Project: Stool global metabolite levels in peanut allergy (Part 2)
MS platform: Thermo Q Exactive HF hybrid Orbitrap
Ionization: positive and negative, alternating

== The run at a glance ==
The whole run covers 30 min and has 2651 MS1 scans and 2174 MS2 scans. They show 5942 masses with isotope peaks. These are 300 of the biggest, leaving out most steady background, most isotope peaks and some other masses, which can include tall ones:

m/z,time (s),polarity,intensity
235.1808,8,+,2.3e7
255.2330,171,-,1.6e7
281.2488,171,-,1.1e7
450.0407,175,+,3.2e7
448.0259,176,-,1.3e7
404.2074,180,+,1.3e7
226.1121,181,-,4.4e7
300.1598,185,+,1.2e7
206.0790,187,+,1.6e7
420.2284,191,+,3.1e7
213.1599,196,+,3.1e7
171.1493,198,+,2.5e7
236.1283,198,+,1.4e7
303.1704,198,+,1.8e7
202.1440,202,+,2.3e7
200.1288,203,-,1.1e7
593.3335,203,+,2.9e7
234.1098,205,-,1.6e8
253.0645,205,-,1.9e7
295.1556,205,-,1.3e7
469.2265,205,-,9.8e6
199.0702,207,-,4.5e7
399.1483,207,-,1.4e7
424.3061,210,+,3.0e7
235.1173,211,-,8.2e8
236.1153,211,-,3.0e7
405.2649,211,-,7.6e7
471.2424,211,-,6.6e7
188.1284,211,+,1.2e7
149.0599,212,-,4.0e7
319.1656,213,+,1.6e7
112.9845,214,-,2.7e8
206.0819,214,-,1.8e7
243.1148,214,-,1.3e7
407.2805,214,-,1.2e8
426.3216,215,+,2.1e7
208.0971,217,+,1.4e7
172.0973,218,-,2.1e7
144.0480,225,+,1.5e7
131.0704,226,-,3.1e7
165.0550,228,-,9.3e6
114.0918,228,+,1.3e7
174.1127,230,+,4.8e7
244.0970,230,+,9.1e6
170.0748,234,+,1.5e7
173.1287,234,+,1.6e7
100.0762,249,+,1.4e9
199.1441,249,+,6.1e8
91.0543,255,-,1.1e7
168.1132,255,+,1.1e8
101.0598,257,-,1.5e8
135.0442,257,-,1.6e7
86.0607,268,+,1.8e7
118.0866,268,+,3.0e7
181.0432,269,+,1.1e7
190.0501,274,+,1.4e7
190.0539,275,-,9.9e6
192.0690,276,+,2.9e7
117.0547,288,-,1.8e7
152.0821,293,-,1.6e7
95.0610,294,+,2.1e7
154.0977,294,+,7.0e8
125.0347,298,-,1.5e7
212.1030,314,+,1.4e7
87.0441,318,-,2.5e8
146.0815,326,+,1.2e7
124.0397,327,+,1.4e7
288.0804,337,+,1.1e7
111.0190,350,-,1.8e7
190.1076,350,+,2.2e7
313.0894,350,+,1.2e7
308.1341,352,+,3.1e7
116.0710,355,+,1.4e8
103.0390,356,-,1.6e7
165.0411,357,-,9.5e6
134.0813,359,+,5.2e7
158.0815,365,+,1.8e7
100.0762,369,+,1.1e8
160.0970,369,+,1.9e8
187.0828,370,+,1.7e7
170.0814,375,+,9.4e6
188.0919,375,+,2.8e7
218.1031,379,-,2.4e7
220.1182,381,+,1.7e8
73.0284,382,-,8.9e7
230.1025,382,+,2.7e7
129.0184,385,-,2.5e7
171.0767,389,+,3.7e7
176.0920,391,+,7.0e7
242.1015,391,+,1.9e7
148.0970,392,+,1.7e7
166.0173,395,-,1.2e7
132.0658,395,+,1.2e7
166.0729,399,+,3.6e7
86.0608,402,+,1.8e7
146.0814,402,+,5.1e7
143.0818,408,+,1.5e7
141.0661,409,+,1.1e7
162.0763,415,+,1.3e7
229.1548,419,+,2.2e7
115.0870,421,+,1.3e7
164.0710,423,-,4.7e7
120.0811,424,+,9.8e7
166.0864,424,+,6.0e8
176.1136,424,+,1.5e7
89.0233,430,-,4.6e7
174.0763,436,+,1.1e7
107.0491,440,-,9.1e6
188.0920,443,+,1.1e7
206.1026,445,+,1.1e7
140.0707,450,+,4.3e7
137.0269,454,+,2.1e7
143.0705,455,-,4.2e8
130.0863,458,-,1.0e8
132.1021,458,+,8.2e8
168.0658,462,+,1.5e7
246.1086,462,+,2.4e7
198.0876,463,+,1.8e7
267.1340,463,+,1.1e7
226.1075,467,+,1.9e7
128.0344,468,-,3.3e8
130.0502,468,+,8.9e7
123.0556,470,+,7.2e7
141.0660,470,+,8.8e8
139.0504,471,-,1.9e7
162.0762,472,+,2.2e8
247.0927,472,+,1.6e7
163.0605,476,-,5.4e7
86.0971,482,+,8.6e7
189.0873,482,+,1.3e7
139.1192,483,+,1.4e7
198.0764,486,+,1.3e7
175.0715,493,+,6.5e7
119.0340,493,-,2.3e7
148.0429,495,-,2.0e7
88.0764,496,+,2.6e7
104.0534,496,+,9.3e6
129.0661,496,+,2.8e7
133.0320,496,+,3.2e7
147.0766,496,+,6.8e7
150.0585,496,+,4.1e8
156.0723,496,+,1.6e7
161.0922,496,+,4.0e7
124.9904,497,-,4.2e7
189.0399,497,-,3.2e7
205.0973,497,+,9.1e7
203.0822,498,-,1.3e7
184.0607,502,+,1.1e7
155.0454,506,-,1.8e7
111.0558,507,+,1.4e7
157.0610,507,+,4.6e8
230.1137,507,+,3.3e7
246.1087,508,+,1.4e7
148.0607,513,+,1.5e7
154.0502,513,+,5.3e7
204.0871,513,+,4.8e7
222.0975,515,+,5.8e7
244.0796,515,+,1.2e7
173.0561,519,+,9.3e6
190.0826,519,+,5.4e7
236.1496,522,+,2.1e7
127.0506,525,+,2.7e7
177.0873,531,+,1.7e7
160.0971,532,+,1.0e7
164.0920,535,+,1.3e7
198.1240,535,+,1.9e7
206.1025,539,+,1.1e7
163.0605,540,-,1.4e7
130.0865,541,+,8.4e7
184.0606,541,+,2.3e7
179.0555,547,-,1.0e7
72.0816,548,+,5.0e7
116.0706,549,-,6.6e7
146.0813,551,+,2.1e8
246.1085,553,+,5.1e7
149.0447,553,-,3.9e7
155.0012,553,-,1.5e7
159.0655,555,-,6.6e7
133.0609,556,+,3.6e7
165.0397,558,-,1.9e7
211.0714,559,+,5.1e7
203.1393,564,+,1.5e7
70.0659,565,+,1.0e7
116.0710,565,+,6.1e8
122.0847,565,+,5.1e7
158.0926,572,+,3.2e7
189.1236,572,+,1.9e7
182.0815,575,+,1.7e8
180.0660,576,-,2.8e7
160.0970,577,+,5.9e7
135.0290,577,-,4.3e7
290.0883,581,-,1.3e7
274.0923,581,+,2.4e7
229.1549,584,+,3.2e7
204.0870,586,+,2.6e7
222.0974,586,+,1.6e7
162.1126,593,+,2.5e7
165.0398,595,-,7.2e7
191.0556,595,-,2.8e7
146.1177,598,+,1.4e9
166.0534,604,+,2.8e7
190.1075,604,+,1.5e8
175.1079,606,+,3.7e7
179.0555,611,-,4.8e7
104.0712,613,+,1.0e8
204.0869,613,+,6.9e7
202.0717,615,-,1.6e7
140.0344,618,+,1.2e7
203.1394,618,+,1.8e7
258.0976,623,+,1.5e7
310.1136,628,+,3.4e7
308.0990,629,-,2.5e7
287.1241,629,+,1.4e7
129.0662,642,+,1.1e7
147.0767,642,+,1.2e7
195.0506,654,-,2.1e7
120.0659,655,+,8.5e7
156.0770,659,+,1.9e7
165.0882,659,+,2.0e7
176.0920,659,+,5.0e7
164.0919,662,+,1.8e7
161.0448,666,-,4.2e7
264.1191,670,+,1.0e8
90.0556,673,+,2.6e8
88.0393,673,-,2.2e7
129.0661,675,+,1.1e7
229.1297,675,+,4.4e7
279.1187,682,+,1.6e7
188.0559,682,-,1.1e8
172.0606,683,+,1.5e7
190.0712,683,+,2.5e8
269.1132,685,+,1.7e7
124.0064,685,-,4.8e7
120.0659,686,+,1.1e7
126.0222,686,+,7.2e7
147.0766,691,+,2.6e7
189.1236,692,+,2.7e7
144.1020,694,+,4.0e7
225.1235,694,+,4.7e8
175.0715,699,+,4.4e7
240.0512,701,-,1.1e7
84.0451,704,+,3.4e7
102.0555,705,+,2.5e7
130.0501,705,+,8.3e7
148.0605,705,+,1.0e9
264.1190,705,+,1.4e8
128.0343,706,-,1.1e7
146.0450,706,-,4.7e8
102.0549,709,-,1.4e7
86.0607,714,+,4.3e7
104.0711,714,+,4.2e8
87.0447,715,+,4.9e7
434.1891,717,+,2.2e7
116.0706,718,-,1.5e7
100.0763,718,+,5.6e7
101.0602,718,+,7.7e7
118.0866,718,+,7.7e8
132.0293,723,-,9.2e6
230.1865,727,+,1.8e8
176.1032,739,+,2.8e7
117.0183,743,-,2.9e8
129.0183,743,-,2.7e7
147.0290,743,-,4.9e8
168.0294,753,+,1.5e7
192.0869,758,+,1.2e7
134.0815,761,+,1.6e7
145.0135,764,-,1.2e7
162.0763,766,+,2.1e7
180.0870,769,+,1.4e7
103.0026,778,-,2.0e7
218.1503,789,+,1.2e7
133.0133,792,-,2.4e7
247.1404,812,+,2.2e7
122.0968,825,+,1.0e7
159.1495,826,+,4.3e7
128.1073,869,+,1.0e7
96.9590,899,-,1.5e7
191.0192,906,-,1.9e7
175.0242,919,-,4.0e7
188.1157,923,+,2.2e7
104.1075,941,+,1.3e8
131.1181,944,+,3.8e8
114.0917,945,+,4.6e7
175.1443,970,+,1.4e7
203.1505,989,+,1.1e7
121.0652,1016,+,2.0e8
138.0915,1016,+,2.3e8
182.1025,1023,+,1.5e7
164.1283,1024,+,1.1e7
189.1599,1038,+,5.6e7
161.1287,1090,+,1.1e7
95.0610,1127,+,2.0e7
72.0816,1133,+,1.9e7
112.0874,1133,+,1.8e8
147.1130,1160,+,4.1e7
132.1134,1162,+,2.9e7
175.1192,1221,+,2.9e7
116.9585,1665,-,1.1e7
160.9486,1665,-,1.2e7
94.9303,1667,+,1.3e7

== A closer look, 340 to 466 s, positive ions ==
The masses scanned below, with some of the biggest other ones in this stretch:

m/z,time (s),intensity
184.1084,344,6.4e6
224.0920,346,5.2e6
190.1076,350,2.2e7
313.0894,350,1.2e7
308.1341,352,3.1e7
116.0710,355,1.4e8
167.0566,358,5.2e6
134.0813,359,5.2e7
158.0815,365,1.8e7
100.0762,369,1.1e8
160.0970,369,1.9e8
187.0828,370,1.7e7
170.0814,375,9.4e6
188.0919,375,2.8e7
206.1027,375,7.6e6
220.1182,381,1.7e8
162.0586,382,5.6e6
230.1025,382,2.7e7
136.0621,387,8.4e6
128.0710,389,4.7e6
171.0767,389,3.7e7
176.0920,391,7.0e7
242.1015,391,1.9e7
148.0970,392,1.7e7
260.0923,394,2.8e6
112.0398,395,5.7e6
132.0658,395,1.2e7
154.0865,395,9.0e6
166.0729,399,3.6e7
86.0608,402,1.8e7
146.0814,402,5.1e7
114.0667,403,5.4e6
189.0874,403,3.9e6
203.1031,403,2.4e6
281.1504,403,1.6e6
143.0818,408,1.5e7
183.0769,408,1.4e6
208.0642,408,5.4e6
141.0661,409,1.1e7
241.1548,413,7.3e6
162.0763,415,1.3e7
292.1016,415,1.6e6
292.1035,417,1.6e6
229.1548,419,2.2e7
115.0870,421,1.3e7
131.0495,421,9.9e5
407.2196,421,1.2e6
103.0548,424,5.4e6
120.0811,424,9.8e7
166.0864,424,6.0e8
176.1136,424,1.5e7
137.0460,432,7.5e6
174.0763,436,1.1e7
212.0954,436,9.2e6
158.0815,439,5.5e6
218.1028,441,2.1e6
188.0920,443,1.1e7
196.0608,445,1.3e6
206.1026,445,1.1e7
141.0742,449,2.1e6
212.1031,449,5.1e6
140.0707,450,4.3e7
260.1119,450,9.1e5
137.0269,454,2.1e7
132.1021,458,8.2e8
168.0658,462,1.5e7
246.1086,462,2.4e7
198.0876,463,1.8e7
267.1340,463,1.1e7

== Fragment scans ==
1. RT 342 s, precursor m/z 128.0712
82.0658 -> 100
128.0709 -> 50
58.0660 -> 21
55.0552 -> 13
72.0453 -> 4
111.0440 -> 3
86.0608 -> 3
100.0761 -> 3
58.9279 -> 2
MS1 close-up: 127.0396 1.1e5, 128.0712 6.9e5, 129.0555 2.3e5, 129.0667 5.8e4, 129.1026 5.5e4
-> Composition C6H10NO2+; not identified further.
Peaks: 55.0552 C4H7+ (C2H3NO2 lost); 58.0660 C3H8N+ (C3H2O2 lost); 82.0658 C5H8N+ (CH2O2 lost); 128.0709 C6H10NO2+ (precursor)
Ranked candidates: 0.16 O=C(O)C1=NCCCC1 as [M+H]+; 0.07 Isoguvacine, O=C(O)C1=CCNCC1 as [M+H]+; 0.04 O=C(O)C1CCC(O)CN1 as [M+H-H2O]+; 0.04 4-Methylene-proline, C=C1CNC(C(=O)O)C1 as [M+H]+; 0.69 something else

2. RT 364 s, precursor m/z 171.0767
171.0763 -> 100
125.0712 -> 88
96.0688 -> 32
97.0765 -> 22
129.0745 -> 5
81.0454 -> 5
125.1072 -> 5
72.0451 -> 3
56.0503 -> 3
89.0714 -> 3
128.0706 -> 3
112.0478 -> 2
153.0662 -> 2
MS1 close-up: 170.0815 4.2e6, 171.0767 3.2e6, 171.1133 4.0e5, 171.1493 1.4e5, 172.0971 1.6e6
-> [M+H]+ of C7H10N2O3; best candidate, uncertain: 1-methyl-5-imidazolelactic acid, Cn1cncc1CC(O)C(=O)O. Class: Azoles.
Peaks: 81.0454 C4H5N2+ (C3H6O3 lost); 97.0765 C5H9N2+ (C2H2O3 lost); 125.0712 C6H9N2O+ (CH2O2 lost); 171.0763 C7H11N2O3+ (precursor)
Ranked candidates for C7H10N2O3 [M+H]+: 0.55 1-methyl-5-imidazolelactic acid, Cn1cncc1CC(O)C(=O)O; 0.07 2-hydroxy-3-(1-methylimidazol-4-yl)propanoic acid, Cn1cnc(CC(O)C(=O)O)c1; 0.38 something else

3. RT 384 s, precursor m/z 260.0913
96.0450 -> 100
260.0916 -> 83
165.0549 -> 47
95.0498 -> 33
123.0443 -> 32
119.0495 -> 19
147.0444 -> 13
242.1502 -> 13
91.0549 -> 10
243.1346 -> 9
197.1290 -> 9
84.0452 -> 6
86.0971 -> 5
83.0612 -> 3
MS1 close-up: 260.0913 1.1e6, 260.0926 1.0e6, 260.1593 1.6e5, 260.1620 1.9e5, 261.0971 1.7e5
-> Likely formula C14H14NO4 ([M]+, ion C14H14NO4+).
Peaks: 84.0452 C4H6NO+; 91.0549 C7H7+; 95.0498 C6H7O+; 96.0450 C5H6NO+; 119.0495 C8H7O+; 123.0443 C7H7O2+; 147.0444 C9H7O2+; 165.0549 C9H9O3+ (C5H5NO lost); 260.0916 C14H14NO4+ (precursor)
Ranked candidates for C14H14NO4 [M]+: 0.22 O=C(O)C(Cc1ccc(O)cc1)[n+]1cccc(O)c1 (in silico); 0.78 something else

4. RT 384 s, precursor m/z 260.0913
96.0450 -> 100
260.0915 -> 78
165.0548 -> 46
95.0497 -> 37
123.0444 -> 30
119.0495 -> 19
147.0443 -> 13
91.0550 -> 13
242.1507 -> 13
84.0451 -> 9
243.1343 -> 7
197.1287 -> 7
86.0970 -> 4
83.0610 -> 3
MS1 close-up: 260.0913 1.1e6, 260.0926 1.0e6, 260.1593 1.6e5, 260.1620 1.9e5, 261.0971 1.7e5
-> Likely formula C14H14NO4 ([M]+, ion C14H14NO4+).
Peaks: 84.0451 C4H6NO+; 91.0550 C7H7+; 95.0497 C6H7O+; 96.0450 C5H6NO+; 119.0495 C8H7O+; 123.0444 C7H7O2+; 147.0443 C9H7O2+; 165.0548 C9H9O3+ (C5H5NO lost); 260.0915 C14H14NO4+ (precursor)
Ranked candidates for C14H14NO4 [M]+: 0.22 O=C(O)C(Cc1ccc(O)cc1)[n+]1cccc(O)c1 (in silico); 0.78 something else

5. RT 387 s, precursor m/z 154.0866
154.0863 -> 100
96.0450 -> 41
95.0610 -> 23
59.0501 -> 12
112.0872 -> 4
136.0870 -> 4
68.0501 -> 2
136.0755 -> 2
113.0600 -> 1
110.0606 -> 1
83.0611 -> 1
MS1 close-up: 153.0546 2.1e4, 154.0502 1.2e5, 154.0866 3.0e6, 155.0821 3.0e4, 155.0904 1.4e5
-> Composition C8H12NO2+; not identified further. This scan alone may not settle the call.
Peaks: 59.0501 C3H7O+ (C5H5NO lost); 68.0501 C4H6N+ (C4H6O2 lost); 96.0450 C5H6NO+ (C3H6O lost); 154.0863 C8H12NO2+ (precursor)

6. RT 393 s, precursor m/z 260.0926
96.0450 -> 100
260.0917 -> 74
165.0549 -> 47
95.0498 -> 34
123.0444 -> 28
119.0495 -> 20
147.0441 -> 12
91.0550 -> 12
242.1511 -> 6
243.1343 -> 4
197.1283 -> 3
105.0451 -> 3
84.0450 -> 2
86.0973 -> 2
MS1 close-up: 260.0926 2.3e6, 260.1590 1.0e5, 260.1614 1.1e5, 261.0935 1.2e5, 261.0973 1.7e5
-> Likely formula C14H14NO4 ([M]+, ion C14H14NO4+).
Peaks: 91.0550 C7H7+; 95.0498 C6H7O+; 96.0450 C5H6NO+; 119.0495 C8H7O+; 123.0444 C7H7O2+; 147.0441 C9H7O2+; 165.0549 C9H9O3+ (C5H5NO lost); 260.0917 C14H14NO4+ (precursor)
Ranked candidates for C14H14NO4 [M]+: 0.22 O=C(O)C(Cc1ccc(O)cc1)[n+]1cccc(O)c1 (in silico); 0.78 something else

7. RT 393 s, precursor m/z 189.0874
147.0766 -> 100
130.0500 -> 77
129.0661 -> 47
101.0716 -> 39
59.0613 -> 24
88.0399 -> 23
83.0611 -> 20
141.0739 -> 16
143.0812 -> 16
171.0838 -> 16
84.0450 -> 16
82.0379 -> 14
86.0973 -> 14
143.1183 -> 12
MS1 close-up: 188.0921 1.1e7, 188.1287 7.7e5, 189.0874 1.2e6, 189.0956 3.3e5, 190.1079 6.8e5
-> Likely formula C7H12N2O4 ([M+H]+, ion C7H13N2O4+). Class: Carboxylic acids and derivatives.
Peaks: 59.0613 C2H7N2+; 83.0611 C4H7N2+; 84.0450 C4H6NO+; 86.0973 C5H12N+; 88.0399 C3H6NO2+; 101.0716 C4H9N2O+ (C3H4O3 lost); 129.0661 C5H9N2O2+ (C2H4O2 lost); 130.0500 C5H8NO3+ (C2H5NO lost); 143.0812 C6H11N2O2+ (CH2O2 lost); 147.0766 C5H11N2O3+ (C2H2O lost)

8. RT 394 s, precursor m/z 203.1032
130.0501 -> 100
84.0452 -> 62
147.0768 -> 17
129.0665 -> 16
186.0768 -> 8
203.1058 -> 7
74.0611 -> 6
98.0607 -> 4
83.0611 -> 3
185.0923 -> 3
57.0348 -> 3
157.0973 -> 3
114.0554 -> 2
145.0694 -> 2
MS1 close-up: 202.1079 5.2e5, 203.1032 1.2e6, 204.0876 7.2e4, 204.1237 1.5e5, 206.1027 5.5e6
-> Composition C8H15N2O4+; not identified further. Class: Carboxylic acids and derivatives.
Peaks: 74.0611 C3H8NO+; 84.0452 C4H6NO+; 129.0665 C5H9N2O2+ (C3H6O2 lost); 130.0501 C5H8NO3+ (C3H7NO lost); 147.0768 C5H11N2O3+ (C3H4O lost); 186.0768 C8H12NO4+ (NH3 lost)

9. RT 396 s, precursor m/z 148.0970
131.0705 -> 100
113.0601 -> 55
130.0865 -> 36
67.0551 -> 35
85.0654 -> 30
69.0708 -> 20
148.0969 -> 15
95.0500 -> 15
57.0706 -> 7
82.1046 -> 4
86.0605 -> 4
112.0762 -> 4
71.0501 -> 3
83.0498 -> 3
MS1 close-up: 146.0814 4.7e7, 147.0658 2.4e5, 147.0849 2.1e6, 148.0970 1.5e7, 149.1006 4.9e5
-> Composition C6H14NO3+; not identified further. Class: Lactones.
Peaks: 57.0706 C4H9+ (C2H5NO3 lost); 67.0551 C5H7+; 69.0708 C5H9+ (CH5NO3 lost); 85.0654 C5H9O+ (CH5NO2 lost); 95.0500 C6H7O+ (2 H2O + NH3 lost); 113.0601 C6H9O2+ (H2O + NH3 lost); 131.0705 C6H11O3+ (NH3 lost); 148.0969 C6H14NO3+ (precursor)

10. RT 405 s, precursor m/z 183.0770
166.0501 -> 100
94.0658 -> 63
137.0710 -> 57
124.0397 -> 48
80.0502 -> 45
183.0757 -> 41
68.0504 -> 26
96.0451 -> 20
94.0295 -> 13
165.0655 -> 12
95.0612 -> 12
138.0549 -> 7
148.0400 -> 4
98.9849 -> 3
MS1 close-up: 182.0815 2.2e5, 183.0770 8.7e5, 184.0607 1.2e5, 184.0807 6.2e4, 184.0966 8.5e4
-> Likely formula C8H10N2O3 ([M+H]+, ion C8H11N2O3+).
Peaks: 68.0504 C4H6N+; 80.0502 C5H6N+; 94.0295 C5H4NO+ (C3H7NO2 lost); 94.0658 C6H8N+ (C2H3NO3 lost); 95.0612 C5H7N2+ (C3H4O3 lost); 96.0451 C5H6NO+ (C3H5NO2 lost); 124.0397 C6H6NO2+ (C2H5NO lost); 137.0710 C7H9N2O+ (CH2O2 lost); 138.0549 C7H8NO2+ (CH3NO lost); 165.0655 C8H9N2O2+ (H2O lost); 166.0501 C8H8NO3+ (NH3 lost); 183.0757 C8H11N2O3+ (precursor)

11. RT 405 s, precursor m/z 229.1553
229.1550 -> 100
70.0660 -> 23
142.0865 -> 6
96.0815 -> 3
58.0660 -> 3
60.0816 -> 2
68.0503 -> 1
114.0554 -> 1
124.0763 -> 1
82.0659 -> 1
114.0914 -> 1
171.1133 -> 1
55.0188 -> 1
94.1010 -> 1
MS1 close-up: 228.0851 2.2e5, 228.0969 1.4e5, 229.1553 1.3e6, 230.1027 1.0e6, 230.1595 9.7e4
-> Composition C11H21N2O3+; not identified further. Class: Carboxylic acids and derivatives.
Peaks: 58.0660 C3H8N+; 60.0816 C3H10N+; 68.0503 C4H6N+; 70.0660 C4H8N+; 96.0815 C6H10N+; 114.0554 C5H8NO2+; 124.0763 C7H10NO+; 142.0865 C7H12NO2+ (C4H9NO lost); 229.1550 C11H21N2O3+ (precursor)

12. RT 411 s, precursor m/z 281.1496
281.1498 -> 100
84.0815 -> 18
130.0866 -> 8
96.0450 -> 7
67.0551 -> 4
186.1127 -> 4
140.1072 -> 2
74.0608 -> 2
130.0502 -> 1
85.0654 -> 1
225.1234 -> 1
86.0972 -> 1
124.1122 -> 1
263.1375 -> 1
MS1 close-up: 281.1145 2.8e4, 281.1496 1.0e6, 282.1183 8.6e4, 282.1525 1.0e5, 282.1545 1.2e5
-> Best ion formula, uncertain: C14H21N2O4+.
Peaks: 67.0551 C5H7+; 74.0608 C3H8NO+; 84.0815 C5H10N+; 85.0654 C5H9O+; 96.0450 C5H6NO+; 130.0502 C5H8NO3+; 130.0866 C6H12NO2+; 140.1072 C8H14NO+; 186.1127 C9H16NO3+ (C5H5NO lost); 225.1234 C11H17N2O3+ (C3H4O lost); 281.1498 C14H21N2O4+ (precursor)

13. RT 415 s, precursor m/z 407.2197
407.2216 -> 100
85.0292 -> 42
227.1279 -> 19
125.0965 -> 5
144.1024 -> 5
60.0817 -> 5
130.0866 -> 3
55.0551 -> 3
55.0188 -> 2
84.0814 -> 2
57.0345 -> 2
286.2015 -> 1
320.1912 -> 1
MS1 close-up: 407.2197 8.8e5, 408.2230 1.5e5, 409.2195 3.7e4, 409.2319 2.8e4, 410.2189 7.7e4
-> Likely formula C18H34N2O6S ([M+H]+, ion C18H35N2O6S+).
Peaks: 55.0188 C3H3O+; 55.0551 C4H7+; 60.0817 C3H10N+; 84.0814 C5H10N+; 85.0292 C4H5O2+; 125.0965 C8H13O+; 130.0866 C6H12NO2+; 144.1024 C7H14NO2+; 227.1279 C12H19O4+; 407.2216 C18H35N2O6S+ (precursor)
Ranked candidates for C18H34N2O6S [M+H]+: 0.19 CCCCCC(CC(=O)OC(CC(=O)[O-])C[N+](C)(C)C)SCC(N)C(=O)O (in silico); 0.81 something else

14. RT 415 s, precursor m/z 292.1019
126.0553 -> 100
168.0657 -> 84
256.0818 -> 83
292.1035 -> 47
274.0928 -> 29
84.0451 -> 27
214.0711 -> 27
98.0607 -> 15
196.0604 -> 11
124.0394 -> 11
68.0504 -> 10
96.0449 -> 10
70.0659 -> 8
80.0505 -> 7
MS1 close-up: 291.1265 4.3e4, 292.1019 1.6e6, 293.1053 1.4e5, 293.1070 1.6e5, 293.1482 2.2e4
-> Composition C11H18NO8+; not identified further.
Peaks: 68.0504 C4H6N+; 70.0659 C4H8N+; 80.0505 C5H6N+; 84.0451 C4H6NO+; 96.0449 C5H6NO+; 98.0607 C5H8NO+; 124.0394 C6H6NO2+; 126.0553 C6H8NO2+; 168.0657 C8H10NO3+; 196.0604 C9H10NO4+; 214.0711 C9H12NO5+ (C2H6O3 lost); 256.0818 C11H14NO6+ (2 H2O lost); 274.0928 C11H16NO7+ (H2O lost); 292.1035 C11H18NO8+ (precursor)

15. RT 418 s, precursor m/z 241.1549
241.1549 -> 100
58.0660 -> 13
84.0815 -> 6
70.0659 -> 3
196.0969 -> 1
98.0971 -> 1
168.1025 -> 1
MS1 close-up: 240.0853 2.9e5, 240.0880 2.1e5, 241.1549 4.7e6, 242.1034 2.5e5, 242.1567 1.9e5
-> Composition C12H21N2O3+; not identified further. Class: Carboxylic acids and derivatives.
Peaks: 58.0660 C3H8N+; 70.0659 C4H8N+; 84.0815 C5H10N+; 98.0971 C6H12N+; 168.1025 C9H14NO2+ (C3H7NO lost); 196.0969 C10H14NO3+ (C2H7N lost); 241.1549 C12H21N2O3+ (precursor)

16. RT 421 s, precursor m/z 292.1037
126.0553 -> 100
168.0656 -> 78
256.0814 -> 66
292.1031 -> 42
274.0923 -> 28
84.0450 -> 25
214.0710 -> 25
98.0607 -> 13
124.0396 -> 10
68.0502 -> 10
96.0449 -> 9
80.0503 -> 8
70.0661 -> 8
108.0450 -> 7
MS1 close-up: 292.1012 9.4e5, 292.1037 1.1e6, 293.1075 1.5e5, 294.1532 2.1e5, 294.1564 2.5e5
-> Composition C11H18NO8+; not identified further.
Peaks: 68.0502 C4H6N+; 70.0661 C4H8N+; 80.0503 C5H6N+; 84.0450 C4H6NO+; 96.0449 C5H6NO+; 98.0607 C5H8NO+; 108.0450 C6H6NO+; 124.0396 C6H6NO2+; 126.0553 C6H8NO2+; 168.0656 C8H10NO3+; 214.0710 C9H12NO5+ (C2H6O3 lost); 256.0814 C11H14NO6+ (2 H2O lost); 274.0923 C11H16NO7+ (H2O lost); 292.1031 C11H18NO8+ (precursor)

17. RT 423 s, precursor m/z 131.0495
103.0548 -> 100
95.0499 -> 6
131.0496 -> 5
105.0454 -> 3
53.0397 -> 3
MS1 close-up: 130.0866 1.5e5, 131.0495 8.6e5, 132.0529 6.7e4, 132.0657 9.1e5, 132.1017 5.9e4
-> Composition C9H7O+; not identified further.
Peaks: 103.0548 C8H7+ (CO lost); 131.0496 C9H7O+ (precursor)

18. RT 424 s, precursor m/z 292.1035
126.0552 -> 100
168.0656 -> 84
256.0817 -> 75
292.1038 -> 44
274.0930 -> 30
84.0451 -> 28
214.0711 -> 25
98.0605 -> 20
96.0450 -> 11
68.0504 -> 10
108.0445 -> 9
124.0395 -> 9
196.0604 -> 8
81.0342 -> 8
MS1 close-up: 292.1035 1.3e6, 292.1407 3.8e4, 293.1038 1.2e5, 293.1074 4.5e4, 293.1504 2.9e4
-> Composition C11H18NO8+; not identified further.
Peaks: 68.0504 C4H6N+; 81.0342 C5H5O+; 84.0451 C4H6NO+; 96.0450 C5H6NO+; 98.0605 C5H8NO+; 108.0445 C6H6NO+; 124.0395 C6H6NO2+; 126.0552 C6H8NO2+; 168.0656 C8H10NO3+; 196.0604 C9H10NO4+; 214.0711 C9H12NO5+ (C2H6O3 lost); 256.0817 C11H14NO6+ (2 H2O lost); 274.0930 C11H16NO7+ (H2O lost); 292.1038 C11H18NO8+ (precursor)

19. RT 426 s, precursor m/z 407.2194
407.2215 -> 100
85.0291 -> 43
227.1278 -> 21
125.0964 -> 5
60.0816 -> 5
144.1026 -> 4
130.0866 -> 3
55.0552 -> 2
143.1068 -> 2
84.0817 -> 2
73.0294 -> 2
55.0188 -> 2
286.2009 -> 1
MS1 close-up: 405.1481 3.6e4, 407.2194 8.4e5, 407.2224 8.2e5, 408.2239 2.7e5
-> Likely formula C18H34N2O6S ([M+H]+, ion C18H35N2O6S+).
Peaks: 55.0552 C4H7+; 60.0816 C3H10N+; 84.0817 C5H10N+; 85.0291 C4H5O2+; 125.0964 C8H13O+; 130.0866 C6H12NO2+; 143.1068 C8H15O2+; 144.1026 C7H14NO2+; 227.1278 C12H19O4+; 407.2215 C18H35N2O6S+ (precursor)
Ranked candidates for C18H34N2O6S [M+H]+: 0.19 CCCCCC(CC(=O)OC(CC(=O)[O-])C[N+](C)(C)C)SCC(N)C(=O)O (in silico); 0.81 something else

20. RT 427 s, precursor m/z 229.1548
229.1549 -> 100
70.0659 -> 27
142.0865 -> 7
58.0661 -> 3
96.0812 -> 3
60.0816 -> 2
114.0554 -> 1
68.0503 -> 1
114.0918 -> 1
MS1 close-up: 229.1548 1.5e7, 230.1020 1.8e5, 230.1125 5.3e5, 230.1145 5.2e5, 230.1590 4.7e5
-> Composition C11H21N2O3+; not identified further. Class: Carboxylic acids and derivatives.
Peaks: 58.0661 C3H8N+; 60.0816 C3H10N+; 70.0659 C4H8N+; 96.0812 C6H10N+; 114.0554 C5H8NO2+; 142.0865 C7H12NO2+ (C4H9NO lost); 229.1549 C11H21N2O3+ (precursor)

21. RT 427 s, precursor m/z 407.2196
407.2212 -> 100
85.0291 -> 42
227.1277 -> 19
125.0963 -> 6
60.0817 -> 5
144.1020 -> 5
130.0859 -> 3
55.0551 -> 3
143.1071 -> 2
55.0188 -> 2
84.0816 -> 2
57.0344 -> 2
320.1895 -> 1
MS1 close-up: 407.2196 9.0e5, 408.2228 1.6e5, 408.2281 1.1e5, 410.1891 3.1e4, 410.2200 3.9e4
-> Likely formula C18H34N2O6S ([M+H]+, ion C18H35N2O6S+).
Peaks: 55.0188 C3H3O+; 55.0551 C4H7+; 60.0817 C3H10N+; 84.0816 C5H10N+; 85.0291 C4H5O2+; 125.0963 C8H13O+; 130.0859 C6H12NO2+; 143.1071 C8H15O2+; 144.1020 C7H14NO2+; 227.1277 C12H19O4+; 407.2212 C18H35N2O6S+ (precursor)
Ranked candidates for C18H34N2O6S [M+H]+: 0.19 CCCCCC(CC(=O)OC(CC(=O)[O-])C[N+](C)(C)C)SCC(N)C(=O)O (in silico); 0.81 something else

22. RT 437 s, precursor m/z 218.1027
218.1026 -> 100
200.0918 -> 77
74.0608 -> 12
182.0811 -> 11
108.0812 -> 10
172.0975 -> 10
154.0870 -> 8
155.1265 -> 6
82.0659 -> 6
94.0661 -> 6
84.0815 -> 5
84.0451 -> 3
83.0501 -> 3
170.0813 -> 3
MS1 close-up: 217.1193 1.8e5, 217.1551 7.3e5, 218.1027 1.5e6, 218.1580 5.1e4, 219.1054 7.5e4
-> Likely formula C9H15NO5 ([M+H]+, ion C9H16NO5+).
Peaks: 74.0608 C3H8NO+; 82.0659 C5H8N+; 84.0815 C5H10N+; 94.0661 C6H8N+; 108.0812 C7H10N+; 154.0870 C8H12NO2+ (CH2O2 + H2O lost); 172.0975 C8H14NO3+ (CH2O2 lost); 182.0811 C9H12NO3+ (2 H2O lost); 200.0918 C9H14NO4+ (H2O lost); 218.1026 C9H16NO5+ (precursor)

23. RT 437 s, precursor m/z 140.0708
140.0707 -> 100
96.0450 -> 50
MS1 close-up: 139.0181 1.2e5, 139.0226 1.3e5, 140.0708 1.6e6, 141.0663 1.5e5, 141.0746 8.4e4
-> Composition C7H10NO2+; not identified further. This scan alone may not settle the call.
Peaks: 96.0450 C5H6NO+ (C2H4O lost); 140.0707 C7H10NO2+ (precursor)

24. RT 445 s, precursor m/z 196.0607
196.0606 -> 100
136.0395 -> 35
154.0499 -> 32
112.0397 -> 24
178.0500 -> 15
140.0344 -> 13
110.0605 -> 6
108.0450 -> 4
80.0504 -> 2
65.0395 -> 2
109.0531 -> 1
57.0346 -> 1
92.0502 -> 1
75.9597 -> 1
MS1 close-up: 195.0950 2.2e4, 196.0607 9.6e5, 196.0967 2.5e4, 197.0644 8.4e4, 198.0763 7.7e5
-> Likely formula C9H9NO4 ([M+H]+, ion C9H10NO4+). Class: Benzene and substituted derivatives.
Peaks: 65.0395 C5H5+; 80.0504 C5H6N+; 108.0450 C6H6NO+ (C3H4O3 lost); 110.0605 C6H8NO+ (C3H2O3 lost); 112.0397 C5H6NO2+ (C4H4O2 lost); 136.0395 C7H6NO2+ (C2H4O2 lost); 140.0344 C6H6NO3+ (C3H4O lost); 154.0499 C7H8NO3+ (C2H2O lost); 178.0500 C9H8NO3+ (H2O lost); 196.0606 C9H10NO4+ (precursor)
Ranked candidates for C9H9NO4 [M+H]+: 0.33 3-Acetamido-4-hydroxybenzoic acid, CC(=O)Nc1cc(C(=O)O)ccc1O; 0.04 4-acetamido-3-hydroxybenzoic acid, CC(=O)Nc1ccc(C(=O)O)cc1O; 0.63 something else

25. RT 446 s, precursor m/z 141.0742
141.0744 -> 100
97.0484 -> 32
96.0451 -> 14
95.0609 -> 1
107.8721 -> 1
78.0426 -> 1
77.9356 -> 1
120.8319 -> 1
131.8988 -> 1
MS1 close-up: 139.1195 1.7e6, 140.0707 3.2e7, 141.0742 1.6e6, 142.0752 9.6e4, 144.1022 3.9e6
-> Composition C7H10NO2+; not identified further. What was isolated is the M+1 isotope of that ion.

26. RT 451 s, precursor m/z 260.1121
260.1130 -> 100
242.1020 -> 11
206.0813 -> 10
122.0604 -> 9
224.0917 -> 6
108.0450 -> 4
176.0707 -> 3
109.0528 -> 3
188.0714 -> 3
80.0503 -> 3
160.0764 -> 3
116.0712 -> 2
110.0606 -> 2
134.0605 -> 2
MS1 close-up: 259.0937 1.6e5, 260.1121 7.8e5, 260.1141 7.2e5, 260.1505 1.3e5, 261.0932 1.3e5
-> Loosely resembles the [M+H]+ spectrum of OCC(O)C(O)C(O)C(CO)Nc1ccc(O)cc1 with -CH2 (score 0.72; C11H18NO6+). Formula candidates: C11H18NO6+, score 0.94. Assuming C11H18NO6+: assigned ions: 242.1020 C11H16NO5+, 224.0917 C11H14NO4+, 206.0813 C11H12NO3+, 188.0714 C11H10NO2+, 176.0707 C10H10NO2+, 160.0764 C10H10NO+, 134.0605 C8H8NO+, 122.0604 C7H8NO+, 116.0712 C5H10NO2+, 110.0606 C6H8NO+, 108.0450 C6H6NO+, 80.0503 C5H6N+. Mass differences fit H2O to 242.1020, 2 H2O to 224.0917, 3 H2O to 206.0813. The spectrum may be mixed.

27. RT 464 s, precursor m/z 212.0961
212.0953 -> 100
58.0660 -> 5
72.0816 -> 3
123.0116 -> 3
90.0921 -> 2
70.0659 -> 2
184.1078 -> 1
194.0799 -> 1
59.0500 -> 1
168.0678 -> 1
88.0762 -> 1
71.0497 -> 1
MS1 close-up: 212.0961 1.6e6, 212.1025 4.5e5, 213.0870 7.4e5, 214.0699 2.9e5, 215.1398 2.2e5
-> Composition C7H18NO4S+; not identified further.
Peaks: 58.0660 C3H8N+; 59.0500 C3H7O+; 70.0659 C4H8N+; 71.0497 C4H7O+; 72.0816 C4H10N+; 88.0762 C4H10NO+; 90.0921 C4H12NO+; 123.0116 C3H7O3S+ (C4H11NO lost); 212.0953 C7H18NO4S+ (precursor)

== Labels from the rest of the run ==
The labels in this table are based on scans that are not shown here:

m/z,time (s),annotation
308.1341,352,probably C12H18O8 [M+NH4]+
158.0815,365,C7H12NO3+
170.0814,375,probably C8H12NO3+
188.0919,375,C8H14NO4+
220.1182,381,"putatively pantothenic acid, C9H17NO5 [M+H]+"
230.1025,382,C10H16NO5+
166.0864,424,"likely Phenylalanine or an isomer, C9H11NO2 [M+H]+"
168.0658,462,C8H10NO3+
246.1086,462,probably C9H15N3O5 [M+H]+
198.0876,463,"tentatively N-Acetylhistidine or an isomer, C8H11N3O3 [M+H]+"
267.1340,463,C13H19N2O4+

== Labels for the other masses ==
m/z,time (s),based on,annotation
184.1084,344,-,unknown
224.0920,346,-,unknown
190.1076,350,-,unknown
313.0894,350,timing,probably [M+Na]+ of the molecule that gives 308.1341 (C12H18O8)
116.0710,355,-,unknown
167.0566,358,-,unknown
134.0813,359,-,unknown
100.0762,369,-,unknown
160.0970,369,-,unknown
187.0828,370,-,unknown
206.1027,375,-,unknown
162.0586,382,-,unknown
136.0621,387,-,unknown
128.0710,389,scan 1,C6H10NO2+
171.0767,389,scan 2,"tentatively 1-methyl-5-imidazolelactic acid, C7H10N2O3 [M+H]+"
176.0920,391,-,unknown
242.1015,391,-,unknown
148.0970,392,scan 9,C6H14NO3+
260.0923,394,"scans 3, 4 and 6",probably C14H14NO4 [M]+
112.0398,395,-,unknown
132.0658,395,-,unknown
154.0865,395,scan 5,probably C8H12NO2+
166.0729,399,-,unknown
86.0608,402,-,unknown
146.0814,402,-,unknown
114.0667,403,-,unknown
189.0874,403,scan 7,probably C7H12N2O4 [M+H]+
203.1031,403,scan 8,C8H15N2O4+
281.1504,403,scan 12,tentatively C14H21N2O4+
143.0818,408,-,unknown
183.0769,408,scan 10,probably C8H10N2O3 [M+H]+
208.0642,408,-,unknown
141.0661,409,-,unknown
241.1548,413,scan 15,C12H21N2O3+
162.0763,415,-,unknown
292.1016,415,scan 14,C11H18NO8+
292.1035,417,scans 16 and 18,C11H18NO8+
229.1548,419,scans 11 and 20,C11H21N2O3+
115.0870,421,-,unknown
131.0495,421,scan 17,C9H7O+
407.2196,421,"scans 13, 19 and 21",probably C18H34N2O6S [M+H]+
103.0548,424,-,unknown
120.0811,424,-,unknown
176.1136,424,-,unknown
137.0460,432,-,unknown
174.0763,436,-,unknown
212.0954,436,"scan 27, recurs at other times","C7H18NO4S+ (perhaps background, or a peak's tail)"
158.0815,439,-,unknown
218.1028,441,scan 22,probably C9H15NO5 [M+H]+
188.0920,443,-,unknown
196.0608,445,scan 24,probably C9H9NO4 [M+H]+
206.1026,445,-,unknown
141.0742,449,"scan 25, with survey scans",probably an isotope peak of 140.0707
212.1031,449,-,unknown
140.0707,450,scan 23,probably C7H10NO2+
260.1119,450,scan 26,unknown
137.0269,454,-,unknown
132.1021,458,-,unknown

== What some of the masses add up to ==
- At 352 s, 2 masses probably come from one molecule, C12H18O8: 308.1341 [M+NH4]+ and 313.0894 [M+Na]+.